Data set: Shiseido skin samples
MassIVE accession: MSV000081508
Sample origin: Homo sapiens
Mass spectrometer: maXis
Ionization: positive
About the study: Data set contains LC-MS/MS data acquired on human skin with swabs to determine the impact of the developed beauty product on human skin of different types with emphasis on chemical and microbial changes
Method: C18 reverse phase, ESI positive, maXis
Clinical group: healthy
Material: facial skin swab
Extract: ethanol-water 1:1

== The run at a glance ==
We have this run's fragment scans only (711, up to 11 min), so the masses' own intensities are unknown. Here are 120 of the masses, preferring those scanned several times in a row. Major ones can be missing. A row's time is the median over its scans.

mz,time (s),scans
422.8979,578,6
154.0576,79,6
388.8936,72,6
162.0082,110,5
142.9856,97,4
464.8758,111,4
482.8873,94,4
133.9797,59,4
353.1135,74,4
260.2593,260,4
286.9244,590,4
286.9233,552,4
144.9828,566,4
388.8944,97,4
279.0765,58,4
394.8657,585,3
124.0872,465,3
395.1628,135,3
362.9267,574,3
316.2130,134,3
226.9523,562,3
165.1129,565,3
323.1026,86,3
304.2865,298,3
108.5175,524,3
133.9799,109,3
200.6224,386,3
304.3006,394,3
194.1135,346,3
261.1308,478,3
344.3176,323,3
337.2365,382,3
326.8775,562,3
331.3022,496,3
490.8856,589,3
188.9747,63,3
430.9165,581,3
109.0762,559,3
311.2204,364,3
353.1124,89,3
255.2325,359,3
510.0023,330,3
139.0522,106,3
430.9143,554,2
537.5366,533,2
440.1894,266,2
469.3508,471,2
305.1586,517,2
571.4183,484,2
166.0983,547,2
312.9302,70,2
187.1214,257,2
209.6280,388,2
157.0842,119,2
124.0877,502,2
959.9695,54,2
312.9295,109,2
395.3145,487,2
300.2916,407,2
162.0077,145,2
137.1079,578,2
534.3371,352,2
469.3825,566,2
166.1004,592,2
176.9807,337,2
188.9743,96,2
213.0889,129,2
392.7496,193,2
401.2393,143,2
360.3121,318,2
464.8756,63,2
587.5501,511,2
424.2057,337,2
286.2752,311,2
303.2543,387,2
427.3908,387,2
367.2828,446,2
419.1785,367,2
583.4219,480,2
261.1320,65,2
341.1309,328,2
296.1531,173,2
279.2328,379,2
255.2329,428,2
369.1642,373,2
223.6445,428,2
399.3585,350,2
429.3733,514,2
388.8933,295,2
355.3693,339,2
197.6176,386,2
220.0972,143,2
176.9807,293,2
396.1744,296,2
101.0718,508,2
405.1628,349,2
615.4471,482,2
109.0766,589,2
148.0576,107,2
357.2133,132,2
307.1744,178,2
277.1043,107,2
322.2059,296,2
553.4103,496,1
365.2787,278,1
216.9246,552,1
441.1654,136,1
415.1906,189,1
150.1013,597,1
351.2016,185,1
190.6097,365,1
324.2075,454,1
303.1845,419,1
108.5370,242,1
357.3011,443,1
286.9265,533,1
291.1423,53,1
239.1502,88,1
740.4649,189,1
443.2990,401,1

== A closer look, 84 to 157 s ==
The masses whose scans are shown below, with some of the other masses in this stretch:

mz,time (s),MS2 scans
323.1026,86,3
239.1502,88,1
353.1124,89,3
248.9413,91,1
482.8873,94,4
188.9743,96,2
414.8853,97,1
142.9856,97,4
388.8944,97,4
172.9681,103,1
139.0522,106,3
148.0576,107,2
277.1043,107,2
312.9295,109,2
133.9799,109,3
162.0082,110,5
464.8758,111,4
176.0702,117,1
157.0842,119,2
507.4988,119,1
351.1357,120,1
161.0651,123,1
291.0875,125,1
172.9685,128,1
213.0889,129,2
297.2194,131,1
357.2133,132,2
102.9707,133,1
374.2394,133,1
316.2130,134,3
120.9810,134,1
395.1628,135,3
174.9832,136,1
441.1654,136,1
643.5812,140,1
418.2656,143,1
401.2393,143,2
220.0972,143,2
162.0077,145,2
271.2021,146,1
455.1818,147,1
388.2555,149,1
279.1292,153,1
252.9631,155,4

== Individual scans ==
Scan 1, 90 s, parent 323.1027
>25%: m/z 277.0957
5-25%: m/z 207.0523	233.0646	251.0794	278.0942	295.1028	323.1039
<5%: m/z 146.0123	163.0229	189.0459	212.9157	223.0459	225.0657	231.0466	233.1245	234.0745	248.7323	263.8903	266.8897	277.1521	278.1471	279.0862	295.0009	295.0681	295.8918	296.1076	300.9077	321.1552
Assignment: Tentative composition C18H15N2O4+. This scan alone may not settle the call. Confidence 0.74.
Peak formulas, by exact mass: 323.1039: C18H15N2O4+ precursor; 277.0957: C17H13N2O2+ (loss of CH2O2); 251.0794: C15H11N2O2+ (loss of C3H4O2)

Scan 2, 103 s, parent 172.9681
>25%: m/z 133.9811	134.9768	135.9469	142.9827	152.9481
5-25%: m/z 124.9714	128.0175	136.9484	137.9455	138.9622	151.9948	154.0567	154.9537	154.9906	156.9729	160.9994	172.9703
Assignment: Reads as inorganic or metal-containing ion. This scan alone may not settle the call. Confidence 0.78.

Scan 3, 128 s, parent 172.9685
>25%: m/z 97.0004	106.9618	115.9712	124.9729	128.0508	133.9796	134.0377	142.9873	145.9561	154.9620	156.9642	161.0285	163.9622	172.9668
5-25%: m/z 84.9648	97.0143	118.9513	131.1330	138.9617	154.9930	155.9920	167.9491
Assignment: Reads as inorganic or metal-containing ion. Confidence 0.80.

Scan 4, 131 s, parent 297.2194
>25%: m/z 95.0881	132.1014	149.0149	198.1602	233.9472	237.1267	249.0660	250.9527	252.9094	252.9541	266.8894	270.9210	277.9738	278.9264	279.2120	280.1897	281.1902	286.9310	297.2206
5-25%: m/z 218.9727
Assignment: Tentative composition C16H29N2O3+. This scan alone may not settle the call.

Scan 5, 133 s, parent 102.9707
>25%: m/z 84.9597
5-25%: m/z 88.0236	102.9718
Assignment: Reads as inorganic or metal-containing ion. This scan alone may not settle the call. Confidence 0.76.

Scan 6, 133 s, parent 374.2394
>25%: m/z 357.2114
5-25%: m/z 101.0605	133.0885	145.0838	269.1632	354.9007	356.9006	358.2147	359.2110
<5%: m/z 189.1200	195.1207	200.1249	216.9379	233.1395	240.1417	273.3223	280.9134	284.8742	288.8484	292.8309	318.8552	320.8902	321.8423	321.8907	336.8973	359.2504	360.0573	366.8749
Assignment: Neutral losses: NH3 to 357.2114. No formula scored well. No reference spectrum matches.

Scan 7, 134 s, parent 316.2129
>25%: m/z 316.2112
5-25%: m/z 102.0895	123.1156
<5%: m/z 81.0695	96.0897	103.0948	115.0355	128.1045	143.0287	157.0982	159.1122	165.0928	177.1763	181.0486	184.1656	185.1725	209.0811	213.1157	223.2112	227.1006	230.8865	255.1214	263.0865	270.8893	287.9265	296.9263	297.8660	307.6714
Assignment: The ion is C16H30NO5+. This scan alone may not settle the call.

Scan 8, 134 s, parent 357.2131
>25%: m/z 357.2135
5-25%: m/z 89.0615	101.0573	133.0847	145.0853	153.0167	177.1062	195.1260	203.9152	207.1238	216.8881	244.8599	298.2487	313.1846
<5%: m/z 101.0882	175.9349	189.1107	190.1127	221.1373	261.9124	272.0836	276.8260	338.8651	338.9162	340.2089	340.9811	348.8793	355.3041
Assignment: Tentative composition C15H33O9+. This scan alone may not settle the call.

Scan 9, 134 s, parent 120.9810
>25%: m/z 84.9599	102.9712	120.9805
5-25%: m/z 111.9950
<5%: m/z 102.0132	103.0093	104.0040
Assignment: Reads as inorganic or metal-containing ion. This scan alone may not settle the call. Confidence 0.75.

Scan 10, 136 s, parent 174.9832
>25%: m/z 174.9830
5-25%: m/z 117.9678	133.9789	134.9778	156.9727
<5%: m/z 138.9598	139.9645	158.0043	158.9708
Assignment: Reads as inorganic or metal-containing ion. This scan alone may not settle the call. Confidence 0.69.

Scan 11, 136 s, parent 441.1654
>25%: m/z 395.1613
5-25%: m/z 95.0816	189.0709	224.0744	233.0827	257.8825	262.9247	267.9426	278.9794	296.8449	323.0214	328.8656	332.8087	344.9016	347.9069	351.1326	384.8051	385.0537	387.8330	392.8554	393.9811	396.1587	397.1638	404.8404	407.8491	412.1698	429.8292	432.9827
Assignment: Neutral losses: CH2O2 to 395.1613. Ranked ion formulas (unconfirmed): C23H25N2O7+ 0.24. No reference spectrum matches.

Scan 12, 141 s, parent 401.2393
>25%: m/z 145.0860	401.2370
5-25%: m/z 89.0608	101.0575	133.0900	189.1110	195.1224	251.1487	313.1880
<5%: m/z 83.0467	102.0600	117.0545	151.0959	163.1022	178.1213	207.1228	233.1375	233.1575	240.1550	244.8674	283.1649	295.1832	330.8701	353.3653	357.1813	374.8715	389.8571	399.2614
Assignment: Likely formula C17H36O10 ([M+H]+, ion C17H37O10+). Confidence 0.79.
Peak formulas, by exact mass: 401.2370: C17H37O10+ precursor; 313.1880: C13H29O8+ (loss of C4H8O2); 251.1487: C11H23O6+; 207.1228: C9H19O5+; 195.1224: C8H19O5+; 189.1110: C9H17O4+; 151.0959: C6H15O4+; 145.0860: C7H13O3+; 117.0545: C5H9O3+; 89.0608: C4H9O2+
Candidates for C17H36O10 [M+H]+, with the chance of each: OCCOCCOCC(COCCO)(COCCO)COCCOCCO (29%); OCCOCCOCCOCC(CO)(COCCO)COCCOCCO (29%); COC(O)COCCOCCOCCOCCOCCOCCOCCO (4%); none of these (38%)

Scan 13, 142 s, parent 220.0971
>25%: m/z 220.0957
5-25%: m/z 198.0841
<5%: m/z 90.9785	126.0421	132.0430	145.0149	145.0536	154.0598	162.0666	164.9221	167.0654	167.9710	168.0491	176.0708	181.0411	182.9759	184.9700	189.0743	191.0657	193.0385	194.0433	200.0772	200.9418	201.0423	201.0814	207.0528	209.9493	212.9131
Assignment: Tentative composition C12H14NO3+. This scan alone may not settle the call.

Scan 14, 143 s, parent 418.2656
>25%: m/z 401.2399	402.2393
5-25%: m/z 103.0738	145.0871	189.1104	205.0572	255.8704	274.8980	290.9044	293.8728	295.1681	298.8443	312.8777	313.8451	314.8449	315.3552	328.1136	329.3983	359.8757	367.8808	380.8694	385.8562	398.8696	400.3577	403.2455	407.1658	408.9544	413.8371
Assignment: Appears at about the same time as scan 12, and the two masses fit one molecule, C17H36O10, as [M+H]+ there and [M+NH4]+ here. The ion is then C17H40NO10+.
Peak formulas, by exact mass: 401.2399: C17H37O10+ (loss of NH3); 189.1104: C9H17O4+; 145.0871: C7H13O3+; 103.0738: C5H11O2+

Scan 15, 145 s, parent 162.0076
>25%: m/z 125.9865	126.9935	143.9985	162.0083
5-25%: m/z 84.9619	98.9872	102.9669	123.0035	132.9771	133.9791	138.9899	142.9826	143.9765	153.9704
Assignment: Reads as inorganic or metal-containing ion. This scan alone may not settle the call. Confidence 0.77.

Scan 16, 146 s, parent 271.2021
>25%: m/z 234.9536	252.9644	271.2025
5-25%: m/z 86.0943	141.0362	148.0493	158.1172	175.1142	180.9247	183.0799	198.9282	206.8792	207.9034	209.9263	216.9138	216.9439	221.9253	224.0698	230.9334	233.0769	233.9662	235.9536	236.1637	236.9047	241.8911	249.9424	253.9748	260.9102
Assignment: The ion is C14H27N2O3+. This scan alone may not settle the call. Much of the strong signal is not assigned to this ion.

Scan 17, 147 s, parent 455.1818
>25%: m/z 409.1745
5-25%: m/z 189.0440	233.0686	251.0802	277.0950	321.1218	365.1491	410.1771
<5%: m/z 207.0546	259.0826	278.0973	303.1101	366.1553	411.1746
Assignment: Reads as metal adduct ion. Confidence 0.56.

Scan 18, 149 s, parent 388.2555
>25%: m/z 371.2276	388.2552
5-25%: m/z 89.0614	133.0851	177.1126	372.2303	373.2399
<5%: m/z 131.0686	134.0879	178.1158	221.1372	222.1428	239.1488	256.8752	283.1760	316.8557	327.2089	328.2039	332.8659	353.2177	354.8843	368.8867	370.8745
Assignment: Likely Octaethylene glycol, OCCOCCOCCOCCOCCOCCOCCOCCO (C16H34O9, [M+NH4]+). Confidence 0.88. Class: Organooxygen compounds.
Peak formulas, by exact mass: 388.2552: C16H38NO9+ precursor; 371.2276: C16H35O9+ (loss of NH3); 177.1126: C8H17O4+ (*CCOCCOCCOCCO); 133.0851: C6H13O3+ (*CCOCCOCCO); 89.0614: C4H9O2+ (*CCOCCO)
Candidates for C16H34O9 [M+NH4]+, with the chance of each: Octaethylene glycol, OCCOCCOCCOCCOCCOCCOCCOCCO (88%); none of these (12%)

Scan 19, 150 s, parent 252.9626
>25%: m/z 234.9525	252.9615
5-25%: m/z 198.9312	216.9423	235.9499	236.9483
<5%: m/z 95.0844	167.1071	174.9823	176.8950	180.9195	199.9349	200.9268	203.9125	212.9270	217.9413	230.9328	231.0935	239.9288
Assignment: Reads as inorganic or metal-containing ion. Confidence 0.80.

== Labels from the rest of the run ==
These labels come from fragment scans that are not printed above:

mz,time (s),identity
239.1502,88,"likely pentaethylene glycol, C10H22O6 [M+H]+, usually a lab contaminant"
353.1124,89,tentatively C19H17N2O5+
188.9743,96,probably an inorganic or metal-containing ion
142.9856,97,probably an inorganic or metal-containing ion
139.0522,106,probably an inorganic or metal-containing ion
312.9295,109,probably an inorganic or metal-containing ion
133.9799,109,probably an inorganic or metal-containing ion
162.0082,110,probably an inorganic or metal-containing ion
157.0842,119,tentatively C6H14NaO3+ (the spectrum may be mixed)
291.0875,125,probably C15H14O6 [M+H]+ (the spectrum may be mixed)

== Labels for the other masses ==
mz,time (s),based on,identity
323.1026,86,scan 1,tentatively C18H15N2O4+
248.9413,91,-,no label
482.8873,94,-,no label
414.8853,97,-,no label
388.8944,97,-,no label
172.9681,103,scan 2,probably an inorganic or metal-containing ion
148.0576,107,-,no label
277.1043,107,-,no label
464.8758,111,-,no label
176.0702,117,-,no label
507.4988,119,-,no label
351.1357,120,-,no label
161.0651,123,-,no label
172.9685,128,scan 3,probably an inorganic or metal-containing ion
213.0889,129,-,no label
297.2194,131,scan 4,tentatively C16H29N2O3+
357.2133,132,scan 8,tentatively C15H33O9+
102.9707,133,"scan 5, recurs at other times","probably an inorganic or metal-containing ion (perhaps background, or a peak's tail)"
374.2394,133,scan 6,no label
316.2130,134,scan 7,probably C16H30NO5+
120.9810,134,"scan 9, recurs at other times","probably an inorganic or metal-containing ion (perhaps background, or a peak's tail)"
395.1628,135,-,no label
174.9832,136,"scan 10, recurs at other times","probably an inorganic or metal-containing ion (perhaps background, or a peak's tail)"
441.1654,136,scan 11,no label
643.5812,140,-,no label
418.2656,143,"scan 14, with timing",probably [M+NH4]+ of the molecule that gives 401.2393 (C17H36O10)
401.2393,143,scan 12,probably C17H36O10 [M+H]+
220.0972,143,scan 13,tentatively C12H14NO3+
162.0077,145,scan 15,probably an inorganic or metal-containing ion
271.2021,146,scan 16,probably C14H27N2O3+ (the spectrum may be mixed)
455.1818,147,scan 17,probably a metal adduct ion
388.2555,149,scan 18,"likely Octaethylene glycol, C16H34O9 [M+NH4]+, usually a lab contaminant"
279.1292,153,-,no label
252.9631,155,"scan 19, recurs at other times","probably an inorganic or metal-containing ion (perhaps background, or a peak's tail)"

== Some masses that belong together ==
- At 143 s, 2 masses probably come from one molecule, C17H36O10: 401.2393 [M+H]+ and 418.2656 [M+NH4]+.